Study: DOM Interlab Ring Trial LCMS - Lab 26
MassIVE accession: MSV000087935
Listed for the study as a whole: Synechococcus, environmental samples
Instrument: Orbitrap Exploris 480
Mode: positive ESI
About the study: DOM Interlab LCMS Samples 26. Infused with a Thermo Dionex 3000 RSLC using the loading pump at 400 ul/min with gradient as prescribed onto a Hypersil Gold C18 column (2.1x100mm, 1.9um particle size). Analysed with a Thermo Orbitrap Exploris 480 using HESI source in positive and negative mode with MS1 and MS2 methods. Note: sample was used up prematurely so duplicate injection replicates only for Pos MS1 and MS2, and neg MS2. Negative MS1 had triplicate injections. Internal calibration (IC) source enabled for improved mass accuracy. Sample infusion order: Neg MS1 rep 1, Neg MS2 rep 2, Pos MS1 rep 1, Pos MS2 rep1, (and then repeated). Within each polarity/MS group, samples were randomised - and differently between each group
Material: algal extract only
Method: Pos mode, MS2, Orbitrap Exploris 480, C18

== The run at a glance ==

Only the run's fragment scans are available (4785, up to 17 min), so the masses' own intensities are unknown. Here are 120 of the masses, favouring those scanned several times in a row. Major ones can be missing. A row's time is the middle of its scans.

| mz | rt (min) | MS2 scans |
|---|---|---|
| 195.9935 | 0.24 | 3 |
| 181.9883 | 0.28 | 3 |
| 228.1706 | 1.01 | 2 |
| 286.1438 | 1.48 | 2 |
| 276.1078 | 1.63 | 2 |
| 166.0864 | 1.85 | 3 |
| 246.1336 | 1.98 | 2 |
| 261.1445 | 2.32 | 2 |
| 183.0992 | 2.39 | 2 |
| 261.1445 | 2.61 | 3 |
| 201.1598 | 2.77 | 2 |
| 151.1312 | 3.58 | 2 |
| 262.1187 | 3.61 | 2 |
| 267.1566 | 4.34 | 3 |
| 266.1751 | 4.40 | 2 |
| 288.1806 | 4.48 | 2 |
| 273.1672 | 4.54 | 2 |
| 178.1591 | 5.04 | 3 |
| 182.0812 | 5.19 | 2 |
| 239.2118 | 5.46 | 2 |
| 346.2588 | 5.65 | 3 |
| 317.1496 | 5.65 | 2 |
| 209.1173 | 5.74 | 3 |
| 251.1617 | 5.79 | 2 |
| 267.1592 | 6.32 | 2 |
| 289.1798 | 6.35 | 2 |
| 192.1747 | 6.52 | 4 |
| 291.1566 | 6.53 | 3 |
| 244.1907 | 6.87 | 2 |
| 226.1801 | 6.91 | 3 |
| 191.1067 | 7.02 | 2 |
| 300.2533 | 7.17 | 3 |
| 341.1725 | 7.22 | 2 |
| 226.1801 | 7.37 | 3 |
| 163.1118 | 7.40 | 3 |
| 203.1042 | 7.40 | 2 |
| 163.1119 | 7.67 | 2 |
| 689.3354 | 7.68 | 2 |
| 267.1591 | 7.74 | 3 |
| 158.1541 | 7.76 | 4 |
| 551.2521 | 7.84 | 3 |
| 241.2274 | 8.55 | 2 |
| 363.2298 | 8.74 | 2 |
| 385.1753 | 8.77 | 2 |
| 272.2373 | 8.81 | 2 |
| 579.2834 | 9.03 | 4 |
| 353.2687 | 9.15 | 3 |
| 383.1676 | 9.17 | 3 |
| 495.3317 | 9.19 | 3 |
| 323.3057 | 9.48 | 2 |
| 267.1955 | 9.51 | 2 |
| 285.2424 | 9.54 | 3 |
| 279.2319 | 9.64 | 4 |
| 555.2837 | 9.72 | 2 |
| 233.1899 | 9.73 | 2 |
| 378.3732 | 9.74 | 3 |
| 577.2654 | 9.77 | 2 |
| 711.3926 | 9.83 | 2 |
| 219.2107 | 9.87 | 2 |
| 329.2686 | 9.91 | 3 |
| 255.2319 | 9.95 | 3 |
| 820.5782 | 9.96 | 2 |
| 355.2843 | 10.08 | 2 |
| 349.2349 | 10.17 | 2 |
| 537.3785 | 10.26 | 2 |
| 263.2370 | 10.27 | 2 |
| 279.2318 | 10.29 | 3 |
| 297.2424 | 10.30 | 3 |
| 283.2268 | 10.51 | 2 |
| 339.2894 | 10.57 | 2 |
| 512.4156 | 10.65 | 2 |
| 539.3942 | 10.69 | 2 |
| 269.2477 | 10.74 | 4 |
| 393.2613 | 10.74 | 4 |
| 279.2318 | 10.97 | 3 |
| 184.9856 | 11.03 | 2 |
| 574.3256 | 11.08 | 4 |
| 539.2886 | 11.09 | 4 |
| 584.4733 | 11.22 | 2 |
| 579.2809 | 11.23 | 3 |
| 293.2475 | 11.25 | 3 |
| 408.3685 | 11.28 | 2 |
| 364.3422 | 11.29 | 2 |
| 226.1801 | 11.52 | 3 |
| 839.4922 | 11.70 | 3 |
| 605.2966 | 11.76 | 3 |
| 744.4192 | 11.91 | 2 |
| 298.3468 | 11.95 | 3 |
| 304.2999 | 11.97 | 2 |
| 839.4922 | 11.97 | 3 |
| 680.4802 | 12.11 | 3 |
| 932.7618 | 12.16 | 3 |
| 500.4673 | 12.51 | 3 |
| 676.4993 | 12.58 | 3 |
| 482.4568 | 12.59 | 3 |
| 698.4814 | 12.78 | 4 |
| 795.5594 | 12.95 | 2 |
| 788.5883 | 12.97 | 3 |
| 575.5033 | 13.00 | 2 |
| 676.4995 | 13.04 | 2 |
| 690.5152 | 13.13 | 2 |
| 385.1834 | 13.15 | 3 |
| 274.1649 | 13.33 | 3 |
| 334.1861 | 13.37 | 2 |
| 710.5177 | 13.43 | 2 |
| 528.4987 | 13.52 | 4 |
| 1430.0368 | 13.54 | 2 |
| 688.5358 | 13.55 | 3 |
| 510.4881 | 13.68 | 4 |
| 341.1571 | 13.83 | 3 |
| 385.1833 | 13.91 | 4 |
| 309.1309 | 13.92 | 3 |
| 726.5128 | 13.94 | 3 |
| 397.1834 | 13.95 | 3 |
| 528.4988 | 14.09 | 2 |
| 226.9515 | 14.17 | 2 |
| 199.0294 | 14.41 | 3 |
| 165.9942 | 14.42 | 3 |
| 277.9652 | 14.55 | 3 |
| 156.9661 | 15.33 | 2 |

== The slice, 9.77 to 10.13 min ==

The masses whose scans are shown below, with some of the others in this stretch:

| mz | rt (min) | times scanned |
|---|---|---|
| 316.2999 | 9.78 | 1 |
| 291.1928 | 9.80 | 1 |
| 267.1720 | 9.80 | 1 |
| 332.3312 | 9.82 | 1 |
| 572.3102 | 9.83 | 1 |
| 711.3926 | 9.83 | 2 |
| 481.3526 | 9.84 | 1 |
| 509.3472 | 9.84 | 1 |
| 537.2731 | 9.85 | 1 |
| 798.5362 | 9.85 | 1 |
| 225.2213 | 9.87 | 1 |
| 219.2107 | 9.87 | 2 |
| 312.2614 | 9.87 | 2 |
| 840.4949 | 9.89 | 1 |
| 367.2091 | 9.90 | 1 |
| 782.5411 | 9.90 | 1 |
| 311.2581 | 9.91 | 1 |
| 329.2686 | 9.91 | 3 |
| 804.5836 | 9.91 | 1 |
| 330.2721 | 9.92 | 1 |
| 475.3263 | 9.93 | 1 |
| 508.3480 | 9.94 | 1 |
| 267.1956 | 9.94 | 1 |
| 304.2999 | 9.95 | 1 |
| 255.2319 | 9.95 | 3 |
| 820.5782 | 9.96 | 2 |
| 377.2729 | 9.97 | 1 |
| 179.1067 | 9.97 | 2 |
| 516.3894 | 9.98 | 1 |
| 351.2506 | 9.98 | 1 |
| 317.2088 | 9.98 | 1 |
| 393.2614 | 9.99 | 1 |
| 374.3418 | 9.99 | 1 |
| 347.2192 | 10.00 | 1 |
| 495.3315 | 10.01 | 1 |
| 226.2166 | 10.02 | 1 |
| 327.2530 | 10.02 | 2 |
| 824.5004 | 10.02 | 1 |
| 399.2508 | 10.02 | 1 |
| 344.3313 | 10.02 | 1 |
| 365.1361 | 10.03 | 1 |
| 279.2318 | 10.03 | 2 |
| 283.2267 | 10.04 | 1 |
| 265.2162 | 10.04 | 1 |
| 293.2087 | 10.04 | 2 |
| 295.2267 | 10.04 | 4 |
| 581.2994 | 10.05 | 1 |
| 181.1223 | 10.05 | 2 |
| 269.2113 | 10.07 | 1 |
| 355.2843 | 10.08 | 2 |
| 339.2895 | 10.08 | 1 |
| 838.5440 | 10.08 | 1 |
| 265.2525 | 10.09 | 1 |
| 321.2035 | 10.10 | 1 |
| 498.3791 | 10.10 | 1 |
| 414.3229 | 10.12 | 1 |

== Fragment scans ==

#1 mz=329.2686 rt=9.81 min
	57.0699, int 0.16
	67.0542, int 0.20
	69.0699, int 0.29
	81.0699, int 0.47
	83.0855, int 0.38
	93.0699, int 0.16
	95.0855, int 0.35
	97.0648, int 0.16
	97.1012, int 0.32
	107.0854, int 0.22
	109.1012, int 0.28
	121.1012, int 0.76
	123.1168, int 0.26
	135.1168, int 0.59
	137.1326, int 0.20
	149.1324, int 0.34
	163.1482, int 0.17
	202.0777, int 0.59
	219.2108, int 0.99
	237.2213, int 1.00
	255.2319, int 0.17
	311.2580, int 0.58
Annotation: Ion formula C19H37O4+; adduct and structure open. Class: Glycerolipids.
Assigned peaks:
57.0699 C4H9+
67.0542 C5H7+
69.0699 C5H9+
81.0699 C6H9+
83.0855 C6H11+
93.0699 C7H9+
95.0855 C7H11+
97.0648 C6H9O+
97.1012 C7H13+
107.0854 C8H11+
109.1012 C8H13+
121.1012 C9H13+
123.1168 C9H15+
135.1168 C10H15+
137.1326 C10H17+
149.1324 C11H17+
163.1482 C12H19+
219.2108 C16H27+
237.2213 C16H29O+ (C3H8O3 lost)
255.2319 C16H31O2+ (C3H6O2 lost)
311.2580 C19H35O3+ (H2O lost)

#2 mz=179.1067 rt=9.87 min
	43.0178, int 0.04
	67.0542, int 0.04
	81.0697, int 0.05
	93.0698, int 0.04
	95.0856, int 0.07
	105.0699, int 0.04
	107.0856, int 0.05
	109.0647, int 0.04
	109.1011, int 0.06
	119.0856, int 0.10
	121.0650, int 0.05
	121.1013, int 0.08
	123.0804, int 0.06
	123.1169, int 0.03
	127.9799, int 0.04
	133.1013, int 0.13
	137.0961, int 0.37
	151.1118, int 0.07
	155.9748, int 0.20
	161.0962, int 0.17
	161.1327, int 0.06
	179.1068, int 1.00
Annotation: Ion C11H15O2+, likely [M+H]+ of C11H14O2; structure open. Class: Organooxygen compounds.
Chance of each structure for C11H14O2 [M+H]+:
3-acetyl-2,4,4-trimethylcyclohexa-2,5-dien-1-one, CC(=O)C1=C(C)C(=O)C=CC1(C)C 16%
2,6-dimethyl-6-(2-oxopropyl)cyclohexa-2,4-dien-1-one, CC(=O)CC1(C)C=CC=C(C)C1=O 10%
5-acetyl-4,6,6-trimethylcyclohexa-2,4-dien-1-one, CC(=O)C1=C(C)C=CC(=O)C1(C)C 7%
other 67%
Assigned peaks:
43.0178 C2H3O+
67.0542 C5H7+
81.0697 C6H9+ (C5H6O2 lost)
93.0698 C7H9+ (C4H6O2 lost)
95.0856 C7H11+ (C4H4O2 lost)
105.0699 C8H9+ (C3H6O2 lost)
107.0856 C8H11+ (C3H4O2 lost)
109.0647 C7H9O+ (C4H6O lost)
109.1011 C8H13+ (C3H2O2 lost)
119.0856 C9H11+ (C2H4O2 lost)
121.0650 C8H9O+ (C3H6O lost)
121.1013 C9H13+ (C2H2O2 lost)
123.0804 C8H11O+ (C3H4O lost)
123.1169 C9H15+ (C2O2 lost)
133.1013 C10H13+ (CH2O2 lost)
137.0961 C9H13O+ (C2H2O lost)
151.1118 C10H15O+ (CO lost)
161.0962 C11H13O+ (H2O lost)
179.1068 precursor

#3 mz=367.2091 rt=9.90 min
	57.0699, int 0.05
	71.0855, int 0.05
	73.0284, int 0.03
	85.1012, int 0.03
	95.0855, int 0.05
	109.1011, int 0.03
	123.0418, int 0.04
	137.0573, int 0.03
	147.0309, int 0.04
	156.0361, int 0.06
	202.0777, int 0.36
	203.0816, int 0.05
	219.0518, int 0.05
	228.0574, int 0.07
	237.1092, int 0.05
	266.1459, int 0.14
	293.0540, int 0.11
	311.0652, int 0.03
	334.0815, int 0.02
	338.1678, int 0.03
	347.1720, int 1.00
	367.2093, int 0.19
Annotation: Ion formula probably C18H32NaO6+. This ion alone may not settle the call. Much of the strong signal is not assigned to this ion.

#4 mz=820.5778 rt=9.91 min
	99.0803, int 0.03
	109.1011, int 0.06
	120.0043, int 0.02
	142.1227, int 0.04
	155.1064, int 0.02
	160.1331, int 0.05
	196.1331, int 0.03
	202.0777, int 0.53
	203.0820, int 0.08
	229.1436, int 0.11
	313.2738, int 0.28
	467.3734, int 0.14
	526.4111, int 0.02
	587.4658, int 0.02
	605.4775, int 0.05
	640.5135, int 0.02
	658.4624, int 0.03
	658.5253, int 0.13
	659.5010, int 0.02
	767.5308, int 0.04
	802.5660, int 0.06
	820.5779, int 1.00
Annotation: A weak lead: Hex2Cer 31:1;O2, C43H81NO13, [M+H]+.
Assigned peaks:
99.0803 C6H11O+
109.1011 C8H13+
142.1227 C8H16NO+
160.1331 C8H18NO2+
196.1331 C11H18NO2+
229.1436 C12H21O4+
313.2738 C19H37O3+
467.3734 C28H51O5+
658.5253 C37H72NO8+
767.5308 C43H75O11+ (2 H2O + NH3 lost)
802.5660 C43H80NO12+ (H2O lost)
820.5779 precursor

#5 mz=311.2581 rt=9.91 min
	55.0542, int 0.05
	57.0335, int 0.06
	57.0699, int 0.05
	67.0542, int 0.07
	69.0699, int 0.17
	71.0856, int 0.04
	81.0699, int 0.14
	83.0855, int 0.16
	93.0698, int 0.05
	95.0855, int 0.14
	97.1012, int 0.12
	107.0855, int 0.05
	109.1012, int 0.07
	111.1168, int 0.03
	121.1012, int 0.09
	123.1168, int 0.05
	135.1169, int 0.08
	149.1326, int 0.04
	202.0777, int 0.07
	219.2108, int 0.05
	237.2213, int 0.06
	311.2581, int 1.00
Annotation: Ion formula C19H35O3+; adduct and structure open.
Assigned peaks:
55.0542 C4H7+
57.0335 C3H5O+
57.0699 C4H9+
67.0542 C5H7+
69.0699 C5H9+
71.0856 C5H11+
81.0699 C6H9+
83.0855 C6H11+
93.0698 C7H9+
95.0855 C7H11+
97.1012 C7H13+
107.0855 C8H11+
109.1012 C8H13+
111.1168 C8H15+
121.1012 C9H13+
123.1168 C9H15+
135.1169 C10H15+
149.1326 C11H17+
219.2108 C16H27+ (C3H8O3 lost)
237.2213 C16H29O+ (C3H6O2 lost)
311.2581 precursor

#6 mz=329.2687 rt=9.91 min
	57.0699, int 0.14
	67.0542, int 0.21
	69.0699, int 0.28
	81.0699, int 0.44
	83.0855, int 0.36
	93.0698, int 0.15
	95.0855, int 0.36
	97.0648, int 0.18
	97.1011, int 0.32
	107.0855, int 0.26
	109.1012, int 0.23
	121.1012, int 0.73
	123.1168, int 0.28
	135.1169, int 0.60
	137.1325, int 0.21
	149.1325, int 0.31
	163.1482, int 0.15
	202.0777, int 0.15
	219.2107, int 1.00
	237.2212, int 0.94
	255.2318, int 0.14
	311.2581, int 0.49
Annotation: Ion C19H37O4+, likely [M+H]+ of C19H36O4; structure open. Class: Glycerolipids.
Assigned peaks:
57.0699 C4H9+
67.0542 C5H7+
69.0699 C5H9+
81.0699 C6H9+
83.0855 C6H11+
93.0698 C7H9+
95.0855 C7H11+
97.0648 C6H9O+
97.1011 C7H13+
107.0855 C8H11+
109.1012 C8H13+
121.1012 C9H13+
123.1168 C9H15+
135.1169 C10H15+
137.1325 C10H17+
149.1325 C11H17+
163.1482 C12H19+
219.2107 C16H27+
237.2212 C16H29O+ (C3H8O3 lost)
255.2318 C16H31O2+ (C3H6O2 lost)
311.2581 C19H35O3+ (H2O lost)

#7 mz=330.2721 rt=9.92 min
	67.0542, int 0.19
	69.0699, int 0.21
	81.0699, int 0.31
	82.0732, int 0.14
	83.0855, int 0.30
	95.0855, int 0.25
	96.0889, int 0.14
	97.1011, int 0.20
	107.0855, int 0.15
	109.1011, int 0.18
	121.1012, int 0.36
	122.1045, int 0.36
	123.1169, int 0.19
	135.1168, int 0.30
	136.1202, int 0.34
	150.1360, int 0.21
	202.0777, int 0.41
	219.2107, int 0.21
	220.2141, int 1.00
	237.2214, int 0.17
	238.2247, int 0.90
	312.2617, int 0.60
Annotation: Ion formula C19H37O4+; adduct and structure open. What was isolated is the M+1 isotope of that ion.

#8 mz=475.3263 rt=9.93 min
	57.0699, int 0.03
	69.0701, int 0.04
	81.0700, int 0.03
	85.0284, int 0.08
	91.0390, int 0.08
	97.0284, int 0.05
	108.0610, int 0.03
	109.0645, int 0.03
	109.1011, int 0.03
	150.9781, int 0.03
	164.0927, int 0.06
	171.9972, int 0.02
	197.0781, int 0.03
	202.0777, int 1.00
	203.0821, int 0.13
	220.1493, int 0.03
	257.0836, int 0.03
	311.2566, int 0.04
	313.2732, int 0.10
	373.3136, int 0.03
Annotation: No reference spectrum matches. No confident formula. Small ions: 164.0927 C7H10N5+, 97.0284 C5H5O2+, 91.0390 C3H7O3+, 85.0284 C4H5O2+.

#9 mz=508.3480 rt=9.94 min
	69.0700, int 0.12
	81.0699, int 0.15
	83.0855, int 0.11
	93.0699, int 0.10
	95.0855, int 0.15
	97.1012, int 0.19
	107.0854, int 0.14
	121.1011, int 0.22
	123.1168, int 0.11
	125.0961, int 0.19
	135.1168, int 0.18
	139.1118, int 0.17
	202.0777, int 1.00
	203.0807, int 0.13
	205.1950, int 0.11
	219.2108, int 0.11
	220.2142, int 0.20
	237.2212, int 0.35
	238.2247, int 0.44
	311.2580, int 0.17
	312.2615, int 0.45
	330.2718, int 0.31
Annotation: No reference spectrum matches. No confident formula. Small ions: 139.1118 C9H15O+, 135.1168 C10H15+, 125.0961 C8H13O+, 123.1168 C9H15+, 121.1011 C9H13+, 107.0854 C8H11+, 97.1012 C7H13+, 95.0855 C7H11+, 93.0699 C7H9+, 83.0855 C6H11+, 81.0699 C6H9+, 69.0700 C5H9+.

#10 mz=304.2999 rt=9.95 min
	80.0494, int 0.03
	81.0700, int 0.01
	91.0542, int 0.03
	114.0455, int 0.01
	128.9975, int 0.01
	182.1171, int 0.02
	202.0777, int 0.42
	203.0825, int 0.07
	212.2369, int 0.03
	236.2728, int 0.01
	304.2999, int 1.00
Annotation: Ion formula probably C21H38N+.

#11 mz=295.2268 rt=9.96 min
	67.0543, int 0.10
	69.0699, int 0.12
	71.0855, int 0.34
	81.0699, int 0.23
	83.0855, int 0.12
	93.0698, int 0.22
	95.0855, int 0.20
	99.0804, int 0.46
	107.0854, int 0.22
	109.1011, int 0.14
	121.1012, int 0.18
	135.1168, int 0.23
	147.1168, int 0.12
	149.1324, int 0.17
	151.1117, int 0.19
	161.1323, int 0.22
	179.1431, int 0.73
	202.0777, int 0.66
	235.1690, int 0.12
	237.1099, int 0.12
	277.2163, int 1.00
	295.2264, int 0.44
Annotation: Ion formula C18H31O3+; adduct and structure open.
Assigned peaks:
67.0543 C5H7+
69.0699 C5H9+
71.0855 C5H11+
81.0699 C6H9+
83.0855 C6H11+
93.0698 C7H9+
95.0855 C7H11+
99.0804 C6H11O+
107.0854 C8H11+
109.1011 C8H13+
121.1012 C9H13+
135.1168 C10H15+
147.1168 C11H15+
149.1324 C11H17+
151.1117 C10H15O+
161.1323 C12H17+
179.1431 C12H19O+
235.1690 C15H23O2+ (C3H8O lost)
277.2163 C18H29O2+ (H2O lost)
295.2264 precursor

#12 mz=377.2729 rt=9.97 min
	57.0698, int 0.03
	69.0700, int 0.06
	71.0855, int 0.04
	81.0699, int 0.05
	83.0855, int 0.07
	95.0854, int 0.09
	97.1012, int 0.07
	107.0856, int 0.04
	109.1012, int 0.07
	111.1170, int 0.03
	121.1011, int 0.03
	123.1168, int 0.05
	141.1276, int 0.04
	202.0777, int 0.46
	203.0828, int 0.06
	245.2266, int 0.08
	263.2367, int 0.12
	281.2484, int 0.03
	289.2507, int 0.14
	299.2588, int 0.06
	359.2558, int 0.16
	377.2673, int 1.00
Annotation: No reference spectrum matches. No confident formula. Small ions: 141.1276 C9H17O+, 123.1168 C9H15+, 121.1011 C9H13+, 111.1170 C8H15+, 109.1012 C8H13+, 107.0856 C8H11+, 97.1012 C7H13+, 95.0854 C7H11+, 83.0855 C6H11+, 81.0699 C6H9+, 71.0855 C5H11+, 69.0700 C5H9+, 57.0698 C4H9+.

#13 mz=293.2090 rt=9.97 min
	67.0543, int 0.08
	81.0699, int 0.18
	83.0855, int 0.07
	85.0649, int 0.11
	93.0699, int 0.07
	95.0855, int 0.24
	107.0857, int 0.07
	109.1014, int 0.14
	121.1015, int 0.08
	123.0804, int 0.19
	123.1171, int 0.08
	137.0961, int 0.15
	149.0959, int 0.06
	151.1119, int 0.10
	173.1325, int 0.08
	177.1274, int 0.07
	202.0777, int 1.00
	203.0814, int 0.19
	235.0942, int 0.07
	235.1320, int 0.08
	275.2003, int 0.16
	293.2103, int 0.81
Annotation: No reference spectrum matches. No confident formula. Small ions: 149.0959 C10H13O+, 123.1171 C9H15+, 109.1014 C8H13+, 95.0855 C7H11+, 93.0699 C7H9+, 85.0649 C5H9O+, 83.0855 C6H11+, 81.0699 C6H9+, 67.0543 C5H7+.

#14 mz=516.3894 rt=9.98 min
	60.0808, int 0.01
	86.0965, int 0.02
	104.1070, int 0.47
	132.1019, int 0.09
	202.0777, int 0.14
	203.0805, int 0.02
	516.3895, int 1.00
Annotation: [M+H]+ of C28H53NO7; a weak lead is LDGCC 18:1, CCCCCCCCC=CCCCCCCCC(=O)OCC(O)COC(OCC[N+](C)(C)C)C(=O)[O-] or something close to it. This scan alone may not settle the call.
Assigned peaks:
104.1070 C5H14NO+
132.1019 C6H14NO2+
516.3895 precursor

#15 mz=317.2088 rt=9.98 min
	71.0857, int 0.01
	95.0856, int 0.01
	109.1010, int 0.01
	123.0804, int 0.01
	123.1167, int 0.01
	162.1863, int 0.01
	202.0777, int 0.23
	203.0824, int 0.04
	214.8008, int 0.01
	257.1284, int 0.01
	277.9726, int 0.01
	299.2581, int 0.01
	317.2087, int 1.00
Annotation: Ion formula probably C18H30NaO3+. This ion alone may not settle the call.

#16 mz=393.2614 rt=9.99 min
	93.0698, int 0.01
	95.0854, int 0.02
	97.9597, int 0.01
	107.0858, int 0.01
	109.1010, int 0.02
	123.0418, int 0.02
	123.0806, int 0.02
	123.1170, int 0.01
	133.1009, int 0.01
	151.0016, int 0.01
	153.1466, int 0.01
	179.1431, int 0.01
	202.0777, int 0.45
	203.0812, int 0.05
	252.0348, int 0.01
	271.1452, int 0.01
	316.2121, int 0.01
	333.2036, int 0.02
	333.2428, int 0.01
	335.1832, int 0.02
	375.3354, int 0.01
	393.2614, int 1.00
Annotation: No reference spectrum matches. No confident formula. Small ions: 123.0806 C8H11O+, 109.1010 C8H13+.

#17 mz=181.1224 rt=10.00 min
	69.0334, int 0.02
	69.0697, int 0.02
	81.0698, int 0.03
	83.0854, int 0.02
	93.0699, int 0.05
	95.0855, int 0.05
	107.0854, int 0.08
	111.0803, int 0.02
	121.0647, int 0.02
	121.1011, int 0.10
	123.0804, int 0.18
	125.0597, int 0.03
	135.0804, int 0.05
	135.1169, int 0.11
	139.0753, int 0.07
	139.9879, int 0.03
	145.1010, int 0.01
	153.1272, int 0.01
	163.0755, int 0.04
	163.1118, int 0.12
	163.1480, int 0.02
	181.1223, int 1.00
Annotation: Ion formula C11H17O2+; adduct and structure open.
Assigned peaks:
69.0334 C4H5O+
69.0697 C5H9+
81.0698 C6H9+
83.0854 C6H11+ (C5H6O2 lost)
93.0699 C7H9+ (C4H8O2 lost)
95.0855 C7H11+ (C4H6O2 lost)
107.0854 C8H11+ (C3H6O2 lost)
111.0803 C7H11O+ (C4H6O lost)
121.0647 C8H9O+ (C3H8O lost)
121.1011 C9H13+ (C2H4O2 lost)
123.0804 C8H11O+ (C3H6O lost)
125.0597 C7H9O2+ (C4H8 lost)
135.0804 C9H11O+ (C2H6O lost)
135.1169 C10H15+ (CH2O2 lost)
139.0753 C8H11O2+ (C3H6 lost)
145.1010 C11H13+ (2 H2O lost)
153.1272 C10H17O+ (CO lost)
163.1118 C11H15O+ (H2O lost)
181.1223 precursor

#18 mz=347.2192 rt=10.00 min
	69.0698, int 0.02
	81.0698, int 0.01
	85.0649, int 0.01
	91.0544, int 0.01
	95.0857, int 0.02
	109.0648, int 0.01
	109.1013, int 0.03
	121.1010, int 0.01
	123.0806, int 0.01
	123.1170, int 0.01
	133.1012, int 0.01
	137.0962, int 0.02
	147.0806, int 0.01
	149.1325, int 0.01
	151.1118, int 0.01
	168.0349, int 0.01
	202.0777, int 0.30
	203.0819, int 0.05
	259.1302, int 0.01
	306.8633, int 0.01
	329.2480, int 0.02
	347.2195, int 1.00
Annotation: Ion formula C19H32NaO4+; adduct and structure open. This ion alone may not settle the call.

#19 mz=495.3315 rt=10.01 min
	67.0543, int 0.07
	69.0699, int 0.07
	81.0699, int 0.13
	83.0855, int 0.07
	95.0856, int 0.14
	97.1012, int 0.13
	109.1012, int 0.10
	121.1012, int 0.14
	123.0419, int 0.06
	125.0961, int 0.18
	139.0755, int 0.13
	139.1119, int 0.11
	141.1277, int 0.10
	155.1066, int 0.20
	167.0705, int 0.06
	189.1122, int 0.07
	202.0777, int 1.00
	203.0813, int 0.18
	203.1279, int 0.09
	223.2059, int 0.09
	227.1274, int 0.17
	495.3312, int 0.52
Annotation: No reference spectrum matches. Formula candidates: C28H47O7+, score 0.82. Assuming C28H47O7+: assigned ions: 227.1274 C12H19O4+, 223.2059 C15H27O+, 203.1279 C10H19O4+, 189.1122 C9H17O4+, 167.0705 C9H11O3+, 155.1066 C9H15O2+, 141.1277 C9H17O+, 139.1119 C9H15O+, 139.0755 C8H11O2+, 125.0961 C8H13O+, 121.1012 C9H13+, 109.1012 C8H13+, 97.1012 C7H13+, 95.0856 C7H11+, 83.0855 C6H11+, 81.0699 C6H9+, 69.0699 C5H9+, 67.0543 C5H7+.

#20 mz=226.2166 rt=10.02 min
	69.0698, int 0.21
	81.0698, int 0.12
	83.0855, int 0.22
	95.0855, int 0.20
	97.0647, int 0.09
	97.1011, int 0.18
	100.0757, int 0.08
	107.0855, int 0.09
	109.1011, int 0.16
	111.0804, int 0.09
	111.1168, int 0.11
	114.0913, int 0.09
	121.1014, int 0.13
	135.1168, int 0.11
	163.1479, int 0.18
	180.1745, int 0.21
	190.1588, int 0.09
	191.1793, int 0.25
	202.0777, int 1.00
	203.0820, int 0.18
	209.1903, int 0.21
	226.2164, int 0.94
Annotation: Ion C14H28NO+, likely [M+H]+ of C14H27NO; structure open.
Assigned peaks:
69.0698 C5H9+
81.0698 C6H9+
83.0855 C6H11+
95.0855 C7H11+
97.0647 C6H9O+
97.1011 C7H13+
100.0757 C5H10NO+
107.0855 C8H11+
109.1011 C8H13+
111.0804 C7H11O+
111.1168 C8H15+
114.0913 C6H12NO+
121.1014 C9H13+
163.1479 C12H19+
180.1745 C12H22N+ (C2H6O lost)
191.1793 C14H23+ (H2O + NH3 lost)
209.1903 C14H25O+ (NH3 lost)
226.2164 precursor

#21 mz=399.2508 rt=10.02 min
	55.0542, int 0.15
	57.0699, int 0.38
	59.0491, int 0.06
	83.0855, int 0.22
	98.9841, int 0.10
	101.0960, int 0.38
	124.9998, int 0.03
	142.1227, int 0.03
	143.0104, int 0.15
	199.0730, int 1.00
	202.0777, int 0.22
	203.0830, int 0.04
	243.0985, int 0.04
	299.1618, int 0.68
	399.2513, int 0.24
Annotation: C18H39O7P, seen as [M+H]+; assigned to Tri(butoxyethyl)phosphate, CCCCOCCOP(=O)(OCCOCCCC)OCCOCCCC. Class: Organic phosphoric acids and derivatives.
Chance of each structure for C18H39O7P [M+H]+:
Tri(butoxyethyl)phosphate, CCCCOCCOP(=O)(OCCOCCCC)OCCOCCCC 97%
other 3%
Assigned peaks:
55.0542 C4H7+
57.0699 C4H9+ from *CCCC
59.0491 C3H7O+
83.0855 C6H11+
98.9841 H4O4P+
101.0960 C6H13O+ from *CCOCCCC
143.0104 C2H8O5P+
199.0730 C6H16O5P+
299.1618 C12H28O6P+ from *OP(=O)(OCCOCCCC)OCCOCCCC
399.2513 precursor

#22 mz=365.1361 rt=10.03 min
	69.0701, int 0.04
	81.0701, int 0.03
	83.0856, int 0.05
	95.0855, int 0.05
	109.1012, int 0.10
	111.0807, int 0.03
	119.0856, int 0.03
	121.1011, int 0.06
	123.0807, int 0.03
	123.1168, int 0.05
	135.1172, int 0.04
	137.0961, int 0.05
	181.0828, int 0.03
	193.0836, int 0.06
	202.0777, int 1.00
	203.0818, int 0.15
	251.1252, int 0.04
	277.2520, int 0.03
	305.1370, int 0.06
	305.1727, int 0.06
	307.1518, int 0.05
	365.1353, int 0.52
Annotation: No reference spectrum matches. No confident formula. Small ions: 137.0961 C9H13O+, 123.1168 C9H15+, 121.1011 C9H13+, 109.1012 C8H13+, 95.0855 C7H11+.

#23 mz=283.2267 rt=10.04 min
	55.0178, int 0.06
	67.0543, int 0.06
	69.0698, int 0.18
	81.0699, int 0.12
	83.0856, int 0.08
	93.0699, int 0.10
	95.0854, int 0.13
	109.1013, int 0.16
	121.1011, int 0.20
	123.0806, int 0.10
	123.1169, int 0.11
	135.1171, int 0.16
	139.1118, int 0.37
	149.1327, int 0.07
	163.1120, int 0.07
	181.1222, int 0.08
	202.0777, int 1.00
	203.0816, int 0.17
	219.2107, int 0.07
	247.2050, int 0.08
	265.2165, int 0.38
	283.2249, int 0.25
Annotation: Ion C17H31O3+, likely [M+H]+ of C17H30O3; structure open.
Assigned peaks:
55.0178 C3H3O+
67.0543 C5H7+
69.0698 C5H9+
81.0699 C6H9+
83.0856 C6H11+
93.0699 C7H9+
95.0854 C7H11+
109.1013 C8H13+
121.1011 C9H13+
123.0806 C8H11O+
123.1169 C9H15+
135.1171 C10H15+
139.1118 C9H15O+
149.1327 C11H17+
181.1222 C11H17O2+
219.2107 C16H27+ (CH2O2 + H2O lost)
247.2050 C17H27O+ (2 H2O lost)
265.2165 C17H29O2+ (H2O lost)
283.2249 precursor

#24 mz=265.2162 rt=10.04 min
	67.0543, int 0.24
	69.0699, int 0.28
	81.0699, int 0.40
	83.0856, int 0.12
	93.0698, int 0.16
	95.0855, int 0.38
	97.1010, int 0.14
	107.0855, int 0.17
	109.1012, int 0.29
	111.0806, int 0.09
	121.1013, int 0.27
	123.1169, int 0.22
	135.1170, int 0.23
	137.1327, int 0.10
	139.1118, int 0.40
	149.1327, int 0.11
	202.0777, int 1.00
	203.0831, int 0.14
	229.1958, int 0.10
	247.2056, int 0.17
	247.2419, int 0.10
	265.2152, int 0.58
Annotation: Appears at about the same time as scan 23, and together they fit one molecule, C17H30O3, as [M+H]+ there and [M+H-H2O]+ here. The ion is then C17H29O2+.
Assigned peaks:
67.0543 C5H7+
69.0699 C5H9+
81.0699 C6H9+
83.0856 C6H11+
93.0698 C7H9+
95.0855 C7H11+
97.1010 C7H13+
107.0855 C8H11+
109.1012 C8H13+
111.0806 C7H11O+
121.1013 C9H13+
123.1169 C9H15+
135.1170 C10H15+
137.1327 C10H17+
139.1118 C9H15O+
149.1327 C11H17+
229.1958 C17H25+ (2 H2O lost)
247.2056 C17H27O+ (H2O lost)
265.2152 precursor

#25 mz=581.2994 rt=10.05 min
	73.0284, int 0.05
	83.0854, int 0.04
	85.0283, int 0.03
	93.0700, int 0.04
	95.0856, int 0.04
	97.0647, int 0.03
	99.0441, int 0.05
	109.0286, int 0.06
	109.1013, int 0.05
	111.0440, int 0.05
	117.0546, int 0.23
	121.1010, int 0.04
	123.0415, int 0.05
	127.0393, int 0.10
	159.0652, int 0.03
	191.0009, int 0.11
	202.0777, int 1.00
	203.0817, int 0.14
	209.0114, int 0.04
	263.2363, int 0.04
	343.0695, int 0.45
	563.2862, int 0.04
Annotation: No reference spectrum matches. No confident formula. Small ions: 127.0393 C6H7O3+, 117.0546 C5H9O3+, 109.0286 C6H5O2+, 99.0441 C5H7O2+, 73.0284 C3H5O2+.

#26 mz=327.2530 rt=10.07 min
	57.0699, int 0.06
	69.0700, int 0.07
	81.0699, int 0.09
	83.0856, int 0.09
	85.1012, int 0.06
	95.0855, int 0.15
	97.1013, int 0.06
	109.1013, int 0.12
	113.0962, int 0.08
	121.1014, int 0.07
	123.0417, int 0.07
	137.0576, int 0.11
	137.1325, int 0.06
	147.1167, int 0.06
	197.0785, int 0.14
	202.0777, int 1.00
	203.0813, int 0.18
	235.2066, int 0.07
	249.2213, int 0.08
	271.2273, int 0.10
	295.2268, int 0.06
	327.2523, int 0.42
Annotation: Ion C19H35O4+, likely [M+H]+ of C19H34O4; structure open.

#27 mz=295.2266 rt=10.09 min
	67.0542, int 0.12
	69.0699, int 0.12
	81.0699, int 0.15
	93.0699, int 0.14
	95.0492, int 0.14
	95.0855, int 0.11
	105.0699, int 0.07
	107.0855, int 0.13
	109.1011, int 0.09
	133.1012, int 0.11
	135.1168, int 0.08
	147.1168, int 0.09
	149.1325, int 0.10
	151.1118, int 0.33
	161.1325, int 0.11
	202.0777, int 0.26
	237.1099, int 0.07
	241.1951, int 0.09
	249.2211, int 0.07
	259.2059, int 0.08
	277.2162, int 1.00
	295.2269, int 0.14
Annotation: A weak lead: FA 18:3;O, C18H30O3, [M+H]+.
Assigned peaks:
67.0542 C5H7+
69.0699 C5H9+
81.0699 C6H9+
93.0699 C7H9+
95.0492 C6H7O+
95.0855 C7H11+
105.0699 C8H9+
107.0855 C8H11+
109.1011 C8H13+
133.1012 C10H13+
135.1168 C10H15+
147.1168 C11H15+
149.1325 C11H17+
151.1118 C10H15O+
161.1325 C12H17+
241.1951 C18H25+ (3 H2O lost)
249.2211 C17H29O+ (CH2O2 lost)
259.2059 C18H27O+ (2 H2O lost)
277.2162 C18H29O2+ (H2O lost)
295.2269 precursor

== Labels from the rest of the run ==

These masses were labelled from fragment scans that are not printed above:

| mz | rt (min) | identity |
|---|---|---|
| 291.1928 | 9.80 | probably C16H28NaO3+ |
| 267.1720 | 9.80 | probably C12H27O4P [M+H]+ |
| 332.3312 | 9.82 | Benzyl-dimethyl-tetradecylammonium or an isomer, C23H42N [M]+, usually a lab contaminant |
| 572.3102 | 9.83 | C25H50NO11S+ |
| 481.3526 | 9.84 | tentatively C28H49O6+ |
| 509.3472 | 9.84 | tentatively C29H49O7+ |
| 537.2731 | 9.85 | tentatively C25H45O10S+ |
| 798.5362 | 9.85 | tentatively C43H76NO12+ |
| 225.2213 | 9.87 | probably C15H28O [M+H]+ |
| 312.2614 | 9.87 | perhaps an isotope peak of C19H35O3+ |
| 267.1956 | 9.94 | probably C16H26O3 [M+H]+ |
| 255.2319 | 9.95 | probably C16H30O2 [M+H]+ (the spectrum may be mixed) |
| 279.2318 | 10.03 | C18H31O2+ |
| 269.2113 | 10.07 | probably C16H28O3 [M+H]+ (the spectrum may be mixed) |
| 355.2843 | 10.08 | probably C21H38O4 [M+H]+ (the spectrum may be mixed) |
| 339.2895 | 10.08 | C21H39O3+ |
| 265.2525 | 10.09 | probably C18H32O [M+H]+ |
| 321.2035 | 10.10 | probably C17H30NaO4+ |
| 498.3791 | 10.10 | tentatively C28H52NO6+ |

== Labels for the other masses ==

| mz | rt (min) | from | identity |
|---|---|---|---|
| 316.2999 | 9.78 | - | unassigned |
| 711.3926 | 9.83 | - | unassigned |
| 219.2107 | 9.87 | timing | probably [M+H-2H2O]+ of the molecule that gives 255.2319 (C16H30O2) |
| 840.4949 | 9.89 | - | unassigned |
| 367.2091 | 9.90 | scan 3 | tentatively C18H32NaO6+ (the spectrum may be mixed) |
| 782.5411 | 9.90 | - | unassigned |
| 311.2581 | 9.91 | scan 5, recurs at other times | C19H35O3+ (perhaps background, or a peak's tail) |
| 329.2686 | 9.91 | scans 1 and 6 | probably C19H36O4 [M+H]+ |
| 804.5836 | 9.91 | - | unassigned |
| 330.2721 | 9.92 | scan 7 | perhaps an isotope peak of C19H37O4+ |
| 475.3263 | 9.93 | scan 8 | unassigned |
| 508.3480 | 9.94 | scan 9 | unassigned |
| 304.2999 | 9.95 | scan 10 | tentatively C21H38N+ |
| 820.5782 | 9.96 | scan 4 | tentatively Hex2Cer 31:1;O2, C43H81NO13 [M+H]+ |
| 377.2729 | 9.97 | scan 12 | unassigned |
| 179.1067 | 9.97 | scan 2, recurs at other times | probably C11H14O2 [M+H]+ (perhaps background, or a peak's tail) |
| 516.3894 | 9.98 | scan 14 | tentatively LDGCC 18:1 or an isomer, C28H53NO7 [M+H]+ |
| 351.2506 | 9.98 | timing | probably [M+Na]+ of the molecule that gives 329.2686 (C19H36O4) |
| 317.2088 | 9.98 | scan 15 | tentatively C18H30NaO3+ |
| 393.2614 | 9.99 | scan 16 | unassigned |
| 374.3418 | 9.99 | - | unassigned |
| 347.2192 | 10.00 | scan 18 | probably C19H32NaO4+ |
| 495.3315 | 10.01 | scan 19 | unassigned |
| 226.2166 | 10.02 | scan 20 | probably C14H27NO [M+H]+ |
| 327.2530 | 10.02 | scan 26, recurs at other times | probably C19H34O4 [M+H]+ (perhaps background, or a peak's tail) |
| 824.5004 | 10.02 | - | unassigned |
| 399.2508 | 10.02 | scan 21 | Tri(butoxyethyl)phosphate, C18H39O7P [M+H]+, usually a lab contaminant |
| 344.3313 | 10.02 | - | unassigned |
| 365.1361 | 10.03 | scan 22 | unassigned |
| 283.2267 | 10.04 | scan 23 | probably C17H30O3 [M+H]+ |
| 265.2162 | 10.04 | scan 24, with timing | probably [M+H-H2O]+ of the molecule that gives 283.2267 (C17H30O3) |
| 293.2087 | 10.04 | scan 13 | unassigned |
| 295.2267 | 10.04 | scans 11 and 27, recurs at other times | tentatively FA 18:3;O, C18H30O3 [M+H]+ (perhaps background, or a peak's tail) |
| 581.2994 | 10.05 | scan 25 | unassigned |
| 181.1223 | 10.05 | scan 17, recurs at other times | C11H17O2+ (perhaps background, or a peak's tail) |
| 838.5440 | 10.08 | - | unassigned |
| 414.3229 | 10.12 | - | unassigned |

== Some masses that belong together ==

- At 9.91 min, 2 masses probably come from one molecule, C19H36O4: 329.2686 [M+H]+ and 351.2506 [M+Na]+.
- At 9.95 min, 2 masses probably come from one molecule, C16H30O2: 255.2319 [M+H]+ and 219.2107 [M+H-2H2O]+.
- At 10.04 min, 2 masses probably come from one molecule, C17H30O3: 283.2267 [M+H]+ and 265.2162 [M+H-H2O]+.